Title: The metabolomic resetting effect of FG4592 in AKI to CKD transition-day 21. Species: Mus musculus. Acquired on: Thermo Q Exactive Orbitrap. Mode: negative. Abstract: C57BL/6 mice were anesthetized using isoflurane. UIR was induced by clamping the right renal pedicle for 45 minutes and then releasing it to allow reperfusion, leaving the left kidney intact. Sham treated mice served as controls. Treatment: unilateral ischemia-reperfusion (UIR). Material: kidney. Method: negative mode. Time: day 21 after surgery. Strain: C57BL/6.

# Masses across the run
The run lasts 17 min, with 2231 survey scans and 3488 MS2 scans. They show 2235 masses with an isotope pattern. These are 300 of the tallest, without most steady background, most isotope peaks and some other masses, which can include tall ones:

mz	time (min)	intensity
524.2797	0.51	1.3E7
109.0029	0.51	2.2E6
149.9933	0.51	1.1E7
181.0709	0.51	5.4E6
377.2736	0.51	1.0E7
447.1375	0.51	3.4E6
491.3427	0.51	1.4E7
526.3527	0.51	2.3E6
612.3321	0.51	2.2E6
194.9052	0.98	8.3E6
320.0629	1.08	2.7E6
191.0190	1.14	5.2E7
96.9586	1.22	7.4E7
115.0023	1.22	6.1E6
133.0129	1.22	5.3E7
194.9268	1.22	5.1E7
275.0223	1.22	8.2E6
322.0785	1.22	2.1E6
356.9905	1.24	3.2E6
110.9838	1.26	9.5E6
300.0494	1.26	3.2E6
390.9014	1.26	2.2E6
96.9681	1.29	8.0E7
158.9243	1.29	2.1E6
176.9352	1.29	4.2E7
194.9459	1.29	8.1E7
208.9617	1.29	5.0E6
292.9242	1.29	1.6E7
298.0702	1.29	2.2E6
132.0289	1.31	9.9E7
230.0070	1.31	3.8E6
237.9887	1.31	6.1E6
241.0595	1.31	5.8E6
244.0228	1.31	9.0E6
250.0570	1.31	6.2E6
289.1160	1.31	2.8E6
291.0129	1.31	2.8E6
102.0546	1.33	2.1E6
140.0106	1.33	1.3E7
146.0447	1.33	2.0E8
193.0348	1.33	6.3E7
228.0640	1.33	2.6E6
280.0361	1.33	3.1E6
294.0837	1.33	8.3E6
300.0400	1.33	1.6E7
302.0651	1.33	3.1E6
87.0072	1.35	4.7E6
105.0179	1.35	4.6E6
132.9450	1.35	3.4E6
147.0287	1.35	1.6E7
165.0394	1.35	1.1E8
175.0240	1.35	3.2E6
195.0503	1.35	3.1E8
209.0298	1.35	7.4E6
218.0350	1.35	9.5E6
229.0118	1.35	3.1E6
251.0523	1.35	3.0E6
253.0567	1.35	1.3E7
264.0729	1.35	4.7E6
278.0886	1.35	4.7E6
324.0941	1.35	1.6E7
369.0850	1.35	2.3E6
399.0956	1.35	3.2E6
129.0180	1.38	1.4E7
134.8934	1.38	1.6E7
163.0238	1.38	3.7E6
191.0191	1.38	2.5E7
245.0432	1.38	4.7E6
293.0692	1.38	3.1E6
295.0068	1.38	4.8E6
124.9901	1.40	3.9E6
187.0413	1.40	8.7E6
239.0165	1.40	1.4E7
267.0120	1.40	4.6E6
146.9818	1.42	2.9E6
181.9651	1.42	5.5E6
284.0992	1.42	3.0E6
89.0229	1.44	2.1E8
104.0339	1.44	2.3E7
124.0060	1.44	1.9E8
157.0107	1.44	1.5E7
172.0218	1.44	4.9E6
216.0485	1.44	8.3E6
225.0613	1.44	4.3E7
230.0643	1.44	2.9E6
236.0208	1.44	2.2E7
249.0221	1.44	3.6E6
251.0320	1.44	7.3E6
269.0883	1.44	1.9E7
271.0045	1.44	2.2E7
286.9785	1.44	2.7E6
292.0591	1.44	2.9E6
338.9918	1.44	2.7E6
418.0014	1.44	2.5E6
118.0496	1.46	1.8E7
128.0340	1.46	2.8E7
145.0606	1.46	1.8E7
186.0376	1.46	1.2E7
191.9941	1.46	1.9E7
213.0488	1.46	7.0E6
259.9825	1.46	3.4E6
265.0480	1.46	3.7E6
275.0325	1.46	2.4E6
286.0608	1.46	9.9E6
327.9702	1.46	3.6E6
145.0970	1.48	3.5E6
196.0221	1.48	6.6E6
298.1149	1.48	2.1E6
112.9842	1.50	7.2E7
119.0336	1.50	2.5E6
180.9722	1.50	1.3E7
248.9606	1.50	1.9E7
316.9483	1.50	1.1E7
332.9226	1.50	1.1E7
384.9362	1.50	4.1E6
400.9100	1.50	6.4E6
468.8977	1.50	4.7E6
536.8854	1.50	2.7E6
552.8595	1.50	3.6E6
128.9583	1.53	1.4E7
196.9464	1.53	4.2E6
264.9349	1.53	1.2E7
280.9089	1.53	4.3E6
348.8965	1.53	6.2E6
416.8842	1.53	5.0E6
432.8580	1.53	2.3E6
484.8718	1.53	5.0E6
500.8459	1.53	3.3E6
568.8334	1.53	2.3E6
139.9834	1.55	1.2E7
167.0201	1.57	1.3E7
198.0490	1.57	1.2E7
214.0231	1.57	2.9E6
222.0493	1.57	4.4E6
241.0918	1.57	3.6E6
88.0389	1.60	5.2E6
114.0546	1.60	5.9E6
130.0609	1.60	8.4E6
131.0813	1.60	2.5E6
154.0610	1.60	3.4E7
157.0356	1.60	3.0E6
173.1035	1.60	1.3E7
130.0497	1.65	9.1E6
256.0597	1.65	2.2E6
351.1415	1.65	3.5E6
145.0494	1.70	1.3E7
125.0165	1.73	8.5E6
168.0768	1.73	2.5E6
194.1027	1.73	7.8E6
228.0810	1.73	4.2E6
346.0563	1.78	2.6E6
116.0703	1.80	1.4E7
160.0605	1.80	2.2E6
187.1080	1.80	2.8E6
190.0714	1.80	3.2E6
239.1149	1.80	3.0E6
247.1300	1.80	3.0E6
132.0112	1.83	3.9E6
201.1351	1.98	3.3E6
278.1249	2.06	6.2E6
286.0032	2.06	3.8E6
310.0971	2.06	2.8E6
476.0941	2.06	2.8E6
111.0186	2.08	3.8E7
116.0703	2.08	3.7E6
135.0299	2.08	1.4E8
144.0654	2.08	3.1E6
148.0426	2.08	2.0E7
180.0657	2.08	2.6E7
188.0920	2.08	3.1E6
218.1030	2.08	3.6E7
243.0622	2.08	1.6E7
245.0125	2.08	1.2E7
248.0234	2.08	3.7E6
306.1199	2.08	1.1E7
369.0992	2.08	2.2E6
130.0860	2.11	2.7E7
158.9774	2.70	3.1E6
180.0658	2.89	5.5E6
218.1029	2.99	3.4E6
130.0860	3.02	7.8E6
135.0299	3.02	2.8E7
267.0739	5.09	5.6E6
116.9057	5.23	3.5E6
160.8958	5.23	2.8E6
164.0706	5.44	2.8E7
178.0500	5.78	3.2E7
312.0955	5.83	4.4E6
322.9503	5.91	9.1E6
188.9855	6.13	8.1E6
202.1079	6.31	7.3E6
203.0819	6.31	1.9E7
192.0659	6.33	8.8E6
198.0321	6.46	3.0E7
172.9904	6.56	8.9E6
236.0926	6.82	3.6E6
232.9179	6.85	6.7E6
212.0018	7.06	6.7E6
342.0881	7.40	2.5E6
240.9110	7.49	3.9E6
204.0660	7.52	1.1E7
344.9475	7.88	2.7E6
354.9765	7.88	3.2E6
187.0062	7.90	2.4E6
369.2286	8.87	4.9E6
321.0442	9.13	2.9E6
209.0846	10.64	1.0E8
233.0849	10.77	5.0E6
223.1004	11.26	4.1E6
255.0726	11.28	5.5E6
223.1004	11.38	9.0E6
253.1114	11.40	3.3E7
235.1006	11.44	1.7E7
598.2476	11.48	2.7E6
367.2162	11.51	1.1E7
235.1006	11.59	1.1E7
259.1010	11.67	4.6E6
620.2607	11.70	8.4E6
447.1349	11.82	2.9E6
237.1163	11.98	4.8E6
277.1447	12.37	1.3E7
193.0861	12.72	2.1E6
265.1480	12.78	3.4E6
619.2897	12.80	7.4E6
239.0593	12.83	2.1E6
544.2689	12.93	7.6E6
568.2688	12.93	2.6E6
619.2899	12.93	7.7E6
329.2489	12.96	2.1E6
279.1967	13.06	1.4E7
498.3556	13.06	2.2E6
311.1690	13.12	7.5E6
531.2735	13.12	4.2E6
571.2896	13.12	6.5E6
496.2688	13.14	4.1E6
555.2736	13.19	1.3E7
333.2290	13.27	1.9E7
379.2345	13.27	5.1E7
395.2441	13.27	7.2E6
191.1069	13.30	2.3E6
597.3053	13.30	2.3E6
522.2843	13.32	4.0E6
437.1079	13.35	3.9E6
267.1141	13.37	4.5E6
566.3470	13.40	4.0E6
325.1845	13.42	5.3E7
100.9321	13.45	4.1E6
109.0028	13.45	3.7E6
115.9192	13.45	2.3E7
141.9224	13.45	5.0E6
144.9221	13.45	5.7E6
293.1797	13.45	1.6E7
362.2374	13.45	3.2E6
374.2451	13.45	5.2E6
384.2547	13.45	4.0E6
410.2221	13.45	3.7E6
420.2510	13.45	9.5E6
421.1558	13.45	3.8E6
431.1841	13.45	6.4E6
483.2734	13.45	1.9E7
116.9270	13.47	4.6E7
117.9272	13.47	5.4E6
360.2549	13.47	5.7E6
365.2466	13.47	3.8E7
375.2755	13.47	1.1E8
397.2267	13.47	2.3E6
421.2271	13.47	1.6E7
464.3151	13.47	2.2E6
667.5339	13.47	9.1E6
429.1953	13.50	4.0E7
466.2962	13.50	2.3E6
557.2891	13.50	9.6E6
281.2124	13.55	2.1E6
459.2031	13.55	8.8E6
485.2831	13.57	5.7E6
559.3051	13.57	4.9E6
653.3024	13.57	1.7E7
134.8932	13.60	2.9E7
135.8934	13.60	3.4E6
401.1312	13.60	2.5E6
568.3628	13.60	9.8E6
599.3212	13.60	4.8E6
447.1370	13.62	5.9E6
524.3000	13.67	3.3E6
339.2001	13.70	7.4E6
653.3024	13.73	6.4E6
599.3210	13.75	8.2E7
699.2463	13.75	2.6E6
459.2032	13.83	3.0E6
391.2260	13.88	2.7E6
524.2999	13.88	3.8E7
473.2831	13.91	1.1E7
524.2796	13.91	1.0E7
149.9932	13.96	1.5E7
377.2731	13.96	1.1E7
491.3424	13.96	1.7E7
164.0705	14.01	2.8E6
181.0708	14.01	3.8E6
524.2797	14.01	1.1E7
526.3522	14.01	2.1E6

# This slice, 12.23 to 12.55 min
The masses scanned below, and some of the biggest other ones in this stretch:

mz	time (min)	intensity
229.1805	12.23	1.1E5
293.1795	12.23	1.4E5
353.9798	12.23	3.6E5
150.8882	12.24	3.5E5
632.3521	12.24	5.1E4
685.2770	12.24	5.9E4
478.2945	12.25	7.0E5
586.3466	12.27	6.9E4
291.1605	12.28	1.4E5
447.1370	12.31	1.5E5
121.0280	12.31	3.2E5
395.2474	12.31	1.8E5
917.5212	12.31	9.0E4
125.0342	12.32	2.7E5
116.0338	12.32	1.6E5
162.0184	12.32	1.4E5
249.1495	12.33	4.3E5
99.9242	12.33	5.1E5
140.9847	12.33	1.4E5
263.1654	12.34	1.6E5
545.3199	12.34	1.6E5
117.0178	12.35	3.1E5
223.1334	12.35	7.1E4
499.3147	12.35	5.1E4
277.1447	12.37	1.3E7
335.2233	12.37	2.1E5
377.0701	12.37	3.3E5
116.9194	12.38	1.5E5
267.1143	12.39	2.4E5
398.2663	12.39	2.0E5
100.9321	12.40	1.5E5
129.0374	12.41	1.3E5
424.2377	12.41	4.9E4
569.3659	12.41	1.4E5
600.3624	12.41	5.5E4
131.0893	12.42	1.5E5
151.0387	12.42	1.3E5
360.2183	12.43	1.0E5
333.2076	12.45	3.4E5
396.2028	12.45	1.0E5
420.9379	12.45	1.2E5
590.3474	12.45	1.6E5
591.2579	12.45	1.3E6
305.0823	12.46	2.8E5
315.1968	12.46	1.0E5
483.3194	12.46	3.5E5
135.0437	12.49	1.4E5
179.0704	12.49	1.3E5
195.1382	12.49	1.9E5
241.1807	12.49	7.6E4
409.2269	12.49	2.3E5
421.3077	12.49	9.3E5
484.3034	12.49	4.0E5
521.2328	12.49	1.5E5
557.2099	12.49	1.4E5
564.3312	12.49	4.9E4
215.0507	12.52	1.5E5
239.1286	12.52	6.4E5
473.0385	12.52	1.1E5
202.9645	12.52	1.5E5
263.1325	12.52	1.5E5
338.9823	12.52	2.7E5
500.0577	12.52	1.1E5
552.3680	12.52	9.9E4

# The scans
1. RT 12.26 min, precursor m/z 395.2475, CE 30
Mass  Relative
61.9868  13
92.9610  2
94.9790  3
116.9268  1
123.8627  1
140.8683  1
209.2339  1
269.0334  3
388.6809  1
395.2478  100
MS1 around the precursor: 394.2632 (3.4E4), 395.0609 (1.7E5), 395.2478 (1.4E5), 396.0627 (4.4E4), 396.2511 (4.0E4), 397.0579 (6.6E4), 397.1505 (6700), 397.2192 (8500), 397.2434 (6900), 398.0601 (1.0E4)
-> Formula candidates: C18H40N2O3PS-, score 0.12. The spectrum may be mixed.

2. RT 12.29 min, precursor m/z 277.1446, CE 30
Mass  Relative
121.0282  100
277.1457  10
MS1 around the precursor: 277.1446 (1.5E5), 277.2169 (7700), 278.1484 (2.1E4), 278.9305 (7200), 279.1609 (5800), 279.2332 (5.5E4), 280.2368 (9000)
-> Tentative composition C16H21O4-.
Peaks: 121.0282 C7H5O2-

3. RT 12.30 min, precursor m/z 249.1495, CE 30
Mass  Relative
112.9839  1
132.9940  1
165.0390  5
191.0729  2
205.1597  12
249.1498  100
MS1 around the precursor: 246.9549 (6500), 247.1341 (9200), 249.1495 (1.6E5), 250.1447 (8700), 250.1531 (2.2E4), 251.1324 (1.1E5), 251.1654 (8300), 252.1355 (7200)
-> C15H21O3-; most likely C15H22O3 as [M-H]-. No structure assigned. This scan alone may not settle the call.
Peaks: 205.1597 C14H21O-; 249.1498 C15H21O3- precursor

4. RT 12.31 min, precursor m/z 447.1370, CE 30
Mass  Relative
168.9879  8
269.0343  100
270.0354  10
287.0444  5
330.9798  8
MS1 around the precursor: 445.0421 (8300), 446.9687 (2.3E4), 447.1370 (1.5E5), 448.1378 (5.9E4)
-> Formula candidates: C16H23N4O11-, score 0.16.

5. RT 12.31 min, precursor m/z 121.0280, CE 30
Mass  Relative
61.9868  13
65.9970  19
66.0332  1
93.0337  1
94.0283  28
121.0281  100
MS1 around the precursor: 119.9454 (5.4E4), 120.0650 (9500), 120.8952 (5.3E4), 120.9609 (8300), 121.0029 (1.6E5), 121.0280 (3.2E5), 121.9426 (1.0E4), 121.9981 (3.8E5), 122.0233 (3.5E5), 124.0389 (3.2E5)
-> Tentative composition C7H5O2-.

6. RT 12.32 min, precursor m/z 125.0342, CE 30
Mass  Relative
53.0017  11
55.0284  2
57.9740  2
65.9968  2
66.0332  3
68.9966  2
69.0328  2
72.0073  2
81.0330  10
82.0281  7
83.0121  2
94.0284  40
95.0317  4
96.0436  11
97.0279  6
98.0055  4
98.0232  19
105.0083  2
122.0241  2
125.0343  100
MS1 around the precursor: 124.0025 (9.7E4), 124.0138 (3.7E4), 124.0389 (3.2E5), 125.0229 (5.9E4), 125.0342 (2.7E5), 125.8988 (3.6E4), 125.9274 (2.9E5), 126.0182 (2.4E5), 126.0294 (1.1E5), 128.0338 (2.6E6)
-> C5H5N2O2-; most likely C5H6N2O2 as [M-H]-. No structure assigned.

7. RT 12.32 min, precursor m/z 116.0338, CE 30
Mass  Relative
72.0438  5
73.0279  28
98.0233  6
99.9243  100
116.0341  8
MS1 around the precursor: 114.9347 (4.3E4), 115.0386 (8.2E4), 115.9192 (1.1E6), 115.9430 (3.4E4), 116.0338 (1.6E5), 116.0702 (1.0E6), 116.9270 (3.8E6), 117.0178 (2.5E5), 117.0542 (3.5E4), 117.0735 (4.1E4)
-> The ion is C4H6NO3-. This scan alone may not settle the call. The spectrum may be mixed.

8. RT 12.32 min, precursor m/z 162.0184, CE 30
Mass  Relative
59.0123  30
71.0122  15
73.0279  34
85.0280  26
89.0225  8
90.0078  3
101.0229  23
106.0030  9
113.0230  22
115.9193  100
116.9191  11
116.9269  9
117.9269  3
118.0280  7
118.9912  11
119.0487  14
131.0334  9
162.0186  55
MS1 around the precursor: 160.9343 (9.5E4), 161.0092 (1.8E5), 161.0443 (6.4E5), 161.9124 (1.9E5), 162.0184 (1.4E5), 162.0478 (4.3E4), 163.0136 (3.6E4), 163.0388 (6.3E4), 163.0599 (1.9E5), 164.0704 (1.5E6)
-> Unassigned. The spectrum may be mixed.

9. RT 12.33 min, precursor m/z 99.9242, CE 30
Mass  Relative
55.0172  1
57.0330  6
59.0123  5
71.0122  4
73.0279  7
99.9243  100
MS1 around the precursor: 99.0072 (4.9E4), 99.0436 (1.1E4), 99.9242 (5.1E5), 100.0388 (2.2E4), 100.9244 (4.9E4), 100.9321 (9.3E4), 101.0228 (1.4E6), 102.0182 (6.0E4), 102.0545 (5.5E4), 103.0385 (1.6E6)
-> No confident match or formula.

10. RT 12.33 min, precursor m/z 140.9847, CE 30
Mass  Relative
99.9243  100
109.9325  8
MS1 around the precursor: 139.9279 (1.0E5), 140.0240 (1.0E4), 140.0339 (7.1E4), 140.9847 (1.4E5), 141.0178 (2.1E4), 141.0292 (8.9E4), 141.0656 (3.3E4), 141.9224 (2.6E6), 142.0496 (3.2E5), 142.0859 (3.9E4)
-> Likely inorganic or metal-containing ion. The spectrum may be mixed.

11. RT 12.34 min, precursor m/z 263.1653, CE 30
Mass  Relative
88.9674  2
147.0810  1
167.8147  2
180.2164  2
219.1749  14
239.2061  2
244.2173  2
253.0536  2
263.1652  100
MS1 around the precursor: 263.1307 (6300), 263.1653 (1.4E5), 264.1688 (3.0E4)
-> Precursor loses CO2 to 219.1749. Formula candidates: C16H23O3-, score 0.45.

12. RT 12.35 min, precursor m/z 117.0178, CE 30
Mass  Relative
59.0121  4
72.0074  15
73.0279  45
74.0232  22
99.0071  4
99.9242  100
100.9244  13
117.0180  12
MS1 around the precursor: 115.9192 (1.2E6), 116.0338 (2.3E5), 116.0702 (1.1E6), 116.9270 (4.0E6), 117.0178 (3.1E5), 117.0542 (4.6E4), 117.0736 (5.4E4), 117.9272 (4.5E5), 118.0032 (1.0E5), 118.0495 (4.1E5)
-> Tentatively Succinic acid, O=C(O)CCC(=O)O (C4H6O4, [M-H]-). The spectrum may be mixed.

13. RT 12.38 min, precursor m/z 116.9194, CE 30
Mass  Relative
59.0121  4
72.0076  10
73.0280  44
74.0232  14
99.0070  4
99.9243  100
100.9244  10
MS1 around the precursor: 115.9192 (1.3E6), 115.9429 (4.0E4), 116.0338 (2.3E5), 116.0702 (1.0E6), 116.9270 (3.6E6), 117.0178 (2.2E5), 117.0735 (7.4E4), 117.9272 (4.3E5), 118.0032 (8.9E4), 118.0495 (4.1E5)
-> Not annotated. The spectrum may be mixed.

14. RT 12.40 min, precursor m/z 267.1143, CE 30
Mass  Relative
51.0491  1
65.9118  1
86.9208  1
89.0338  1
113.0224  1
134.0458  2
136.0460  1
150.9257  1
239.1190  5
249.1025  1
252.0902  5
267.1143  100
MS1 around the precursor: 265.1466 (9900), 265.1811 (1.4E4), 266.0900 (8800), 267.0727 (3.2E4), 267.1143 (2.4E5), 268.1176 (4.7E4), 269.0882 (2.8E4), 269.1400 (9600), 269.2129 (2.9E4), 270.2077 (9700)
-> Precursor loses H2O to 249.1025, CO to 239.1190. Formula candidates: C16H15N2O2-, score 0.49.

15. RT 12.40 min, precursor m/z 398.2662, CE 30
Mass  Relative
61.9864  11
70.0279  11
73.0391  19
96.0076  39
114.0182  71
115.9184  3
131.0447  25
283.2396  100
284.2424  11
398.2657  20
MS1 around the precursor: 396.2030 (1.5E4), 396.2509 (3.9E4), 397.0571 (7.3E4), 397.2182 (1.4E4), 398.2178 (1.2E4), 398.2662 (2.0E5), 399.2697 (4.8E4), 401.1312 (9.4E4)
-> The ion is C20H36N3O5-. Class: Carboxylic acids and derivatives.
Peaks: 70.0279 C3H4NO-; 73.0391 C2H5N2O-; 96.0076 C4H2NO2-; 114.0182 C4H4NO3-; 131.0447 C4H7N2O3-; 283.2396 C16H31N2O2-; 398.2657 C20H36N3O5- precursor

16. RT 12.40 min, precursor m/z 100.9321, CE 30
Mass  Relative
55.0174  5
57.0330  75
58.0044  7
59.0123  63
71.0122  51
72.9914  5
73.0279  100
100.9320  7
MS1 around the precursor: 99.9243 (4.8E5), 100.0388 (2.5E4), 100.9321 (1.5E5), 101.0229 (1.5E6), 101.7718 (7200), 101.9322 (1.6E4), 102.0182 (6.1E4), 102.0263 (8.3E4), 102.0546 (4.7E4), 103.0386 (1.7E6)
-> Unknown. The spectrum may be mixed.

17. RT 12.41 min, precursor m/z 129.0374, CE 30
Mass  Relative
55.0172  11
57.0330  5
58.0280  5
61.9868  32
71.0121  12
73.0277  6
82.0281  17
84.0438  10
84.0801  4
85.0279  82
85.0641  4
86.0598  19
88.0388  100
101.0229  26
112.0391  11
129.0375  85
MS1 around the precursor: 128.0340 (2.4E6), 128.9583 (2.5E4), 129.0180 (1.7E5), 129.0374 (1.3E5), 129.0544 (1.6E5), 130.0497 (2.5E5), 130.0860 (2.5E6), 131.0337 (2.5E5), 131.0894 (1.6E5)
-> Low-mass fragments fit 55.0172 C3H3O-. The spectrum may be mixed.

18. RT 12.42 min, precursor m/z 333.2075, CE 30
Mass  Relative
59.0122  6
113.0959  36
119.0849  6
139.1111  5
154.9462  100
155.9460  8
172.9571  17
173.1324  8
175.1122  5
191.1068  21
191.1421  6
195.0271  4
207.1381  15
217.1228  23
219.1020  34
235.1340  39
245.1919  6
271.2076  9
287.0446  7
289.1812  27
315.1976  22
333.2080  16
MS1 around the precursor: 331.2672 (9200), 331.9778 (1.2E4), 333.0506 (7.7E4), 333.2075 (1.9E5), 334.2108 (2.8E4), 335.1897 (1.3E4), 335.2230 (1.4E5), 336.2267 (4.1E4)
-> Precursor loses H2O to 315.1976. Low-mass fragments fit 59.0122 C2H3O2-.

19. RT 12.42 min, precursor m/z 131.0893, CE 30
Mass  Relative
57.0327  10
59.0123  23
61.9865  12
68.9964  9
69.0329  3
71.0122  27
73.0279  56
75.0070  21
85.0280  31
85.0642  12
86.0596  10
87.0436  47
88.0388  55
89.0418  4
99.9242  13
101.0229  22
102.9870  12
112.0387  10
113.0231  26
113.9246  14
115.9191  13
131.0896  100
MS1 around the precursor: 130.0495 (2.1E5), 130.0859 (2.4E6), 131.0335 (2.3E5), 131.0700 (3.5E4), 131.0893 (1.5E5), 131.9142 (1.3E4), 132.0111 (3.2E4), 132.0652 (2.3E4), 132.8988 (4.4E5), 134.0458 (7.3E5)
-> Tentative composition C6H12NO2-. What was isolated is the M+1 isotope of that ion. The spectrum may be mixed.

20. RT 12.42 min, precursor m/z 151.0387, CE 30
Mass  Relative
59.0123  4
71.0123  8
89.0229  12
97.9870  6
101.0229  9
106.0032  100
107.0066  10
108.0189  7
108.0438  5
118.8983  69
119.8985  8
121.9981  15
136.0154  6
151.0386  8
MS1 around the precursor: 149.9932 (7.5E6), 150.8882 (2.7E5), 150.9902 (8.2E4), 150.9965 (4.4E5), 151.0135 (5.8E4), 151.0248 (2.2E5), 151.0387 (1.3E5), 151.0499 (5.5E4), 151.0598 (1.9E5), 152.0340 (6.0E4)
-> Low-mass fragments fit 71.0123 C3H3O2-. The spectrum may be mixed.

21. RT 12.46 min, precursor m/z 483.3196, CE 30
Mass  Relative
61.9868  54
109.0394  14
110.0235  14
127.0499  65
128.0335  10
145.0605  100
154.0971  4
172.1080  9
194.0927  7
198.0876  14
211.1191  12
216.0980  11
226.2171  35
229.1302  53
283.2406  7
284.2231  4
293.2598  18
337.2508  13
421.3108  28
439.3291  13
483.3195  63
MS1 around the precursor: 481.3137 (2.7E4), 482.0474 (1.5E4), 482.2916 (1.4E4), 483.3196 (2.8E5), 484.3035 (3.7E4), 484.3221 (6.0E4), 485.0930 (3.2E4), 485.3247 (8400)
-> Precursor loses CO2 to 439.3291. Formula candidates: C29H43N2O4-, score 0.10.

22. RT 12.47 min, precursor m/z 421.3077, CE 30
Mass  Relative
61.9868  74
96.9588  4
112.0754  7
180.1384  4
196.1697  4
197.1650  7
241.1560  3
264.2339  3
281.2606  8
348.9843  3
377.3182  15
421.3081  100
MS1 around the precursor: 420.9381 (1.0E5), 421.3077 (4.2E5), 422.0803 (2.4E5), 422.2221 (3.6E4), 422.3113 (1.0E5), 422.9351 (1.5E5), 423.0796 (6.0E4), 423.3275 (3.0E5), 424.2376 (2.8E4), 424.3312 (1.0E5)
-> Precursor loses CO2 to 377.3182. Formula candidates: C24H41N2O4-, score 0.26.

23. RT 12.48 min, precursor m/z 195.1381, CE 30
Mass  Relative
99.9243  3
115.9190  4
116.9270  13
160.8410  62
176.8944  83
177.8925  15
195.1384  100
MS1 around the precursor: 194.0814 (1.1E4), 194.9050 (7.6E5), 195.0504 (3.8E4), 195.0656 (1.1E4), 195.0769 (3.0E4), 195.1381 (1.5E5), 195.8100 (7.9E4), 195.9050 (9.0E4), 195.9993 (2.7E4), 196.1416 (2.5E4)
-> Tentative composition C12H19O2-. The spectrum may be mixed.

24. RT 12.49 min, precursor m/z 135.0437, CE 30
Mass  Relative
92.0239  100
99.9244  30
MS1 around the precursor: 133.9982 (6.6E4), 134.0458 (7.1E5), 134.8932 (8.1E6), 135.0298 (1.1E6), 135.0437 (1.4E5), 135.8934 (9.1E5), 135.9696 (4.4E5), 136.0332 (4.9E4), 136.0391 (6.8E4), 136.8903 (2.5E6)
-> C8H7O2-; most likely C8H8O2 as [M-H]-. No structure assigned. The spectrum may be mixed.

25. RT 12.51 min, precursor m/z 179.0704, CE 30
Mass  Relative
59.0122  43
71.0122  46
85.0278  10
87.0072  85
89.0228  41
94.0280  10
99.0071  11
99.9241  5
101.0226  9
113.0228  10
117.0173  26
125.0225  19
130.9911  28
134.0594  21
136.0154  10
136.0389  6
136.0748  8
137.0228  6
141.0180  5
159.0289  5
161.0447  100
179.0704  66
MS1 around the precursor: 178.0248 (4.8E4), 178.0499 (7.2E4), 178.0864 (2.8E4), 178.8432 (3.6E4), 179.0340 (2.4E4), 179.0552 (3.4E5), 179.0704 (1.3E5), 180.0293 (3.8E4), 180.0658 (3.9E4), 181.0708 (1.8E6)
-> C10H11O3-; most likely C10H12O3 as [M-H]-. No structure assigned. The spectrum may be mixed.
Possible structures for C10H12O3 [M-H]- (probability): 0.35 Propylparaben, CCCOC(=O)c1ccc(O)cc1; 0.19 Isopropylparaben, CC(C)OC(=O)c1ccc(O)cc1; 0.46 something else
Peaks: 59.0122 C2H3O2-; 71.0122 C3H3O2-; 85.0278 C4H5O2-; 87.0072 C3H3O3-; 89.0228 C3H5O3-; 99.0071 C4H3O3-; 101.0226 C4H5O3-; 113.0228 C5H5O3-; 125.0225 C6H5O3-; 137.0228 C7H5O3-; 179.0704 C10H11O3- precursor

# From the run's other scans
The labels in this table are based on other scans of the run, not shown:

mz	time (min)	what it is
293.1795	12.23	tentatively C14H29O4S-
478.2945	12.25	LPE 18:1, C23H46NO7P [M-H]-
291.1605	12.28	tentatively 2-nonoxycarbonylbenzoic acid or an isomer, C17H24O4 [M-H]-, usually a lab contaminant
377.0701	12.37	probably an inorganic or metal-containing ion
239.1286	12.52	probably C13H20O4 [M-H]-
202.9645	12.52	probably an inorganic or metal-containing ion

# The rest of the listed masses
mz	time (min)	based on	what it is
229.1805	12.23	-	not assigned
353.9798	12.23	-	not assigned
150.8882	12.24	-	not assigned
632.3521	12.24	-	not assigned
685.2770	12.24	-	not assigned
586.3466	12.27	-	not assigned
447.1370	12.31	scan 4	not assigned
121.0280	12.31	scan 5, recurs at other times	tentatively C7H5O2- (perhaps background, or a peak's tail)
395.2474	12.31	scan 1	not assigned
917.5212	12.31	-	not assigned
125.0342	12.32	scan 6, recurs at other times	probably C5H6N2O2 [M-H]- (perhaps background, or a peak's tail)
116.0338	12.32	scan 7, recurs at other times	probably C4H6NO3- (the spectrum may be mixed) (perhaps background, or a peak's tail)
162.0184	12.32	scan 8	not assigned
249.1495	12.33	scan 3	probably C15H22O3 [M-H]-
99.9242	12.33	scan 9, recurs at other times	not assigned (perhaps background, or a peak's tail)
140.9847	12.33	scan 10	probably an inorganic or metal-containing ion
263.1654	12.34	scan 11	not assigned
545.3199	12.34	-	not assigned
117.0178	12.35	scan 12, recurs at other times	tentatively Succinic acid, C4H6O4 [M-H]- (the spectrum may be mixed) (perhaps background, or a peak's tail)
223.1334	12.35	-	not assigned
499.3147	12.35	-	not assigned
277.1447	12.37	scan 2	tentatively C16H21O4-
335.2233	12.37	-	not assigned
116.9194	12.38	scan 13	not assigned
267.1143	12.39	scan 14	not assigned
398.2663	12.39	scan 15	C20H36N3O5-
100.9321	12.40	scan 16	not assigned
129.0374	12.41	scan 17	not assigned
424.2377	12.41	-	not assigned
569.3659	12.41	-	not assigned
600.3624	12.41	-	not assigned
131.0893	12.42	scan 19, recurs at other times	perhaps an isotope peak of C6H12NO2- (perhaps background, or a peak's tail)
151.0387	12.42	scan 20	not assigned
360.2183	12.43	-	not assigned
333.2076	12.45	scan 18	not assigned
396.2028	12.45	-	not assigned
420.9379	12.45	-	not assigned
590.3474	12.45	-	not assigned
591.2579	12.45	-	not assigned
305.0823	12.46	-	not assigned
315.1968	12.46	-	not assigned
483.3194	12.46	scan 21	not assigned
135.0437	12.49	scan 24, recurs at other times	probably C8H8O2 [M-H]- (the spectrum may be mixed) (perhaps background, or a peak's tail)
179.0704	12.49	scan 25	probably C10H12O3 [M-H]- (the spectrum may be mixed)
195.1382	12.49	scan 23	tentatively C12H19O2- (the spectrum may be mixed)
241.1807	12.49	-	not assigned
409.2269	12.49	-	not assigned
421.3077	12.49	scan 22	not assigned
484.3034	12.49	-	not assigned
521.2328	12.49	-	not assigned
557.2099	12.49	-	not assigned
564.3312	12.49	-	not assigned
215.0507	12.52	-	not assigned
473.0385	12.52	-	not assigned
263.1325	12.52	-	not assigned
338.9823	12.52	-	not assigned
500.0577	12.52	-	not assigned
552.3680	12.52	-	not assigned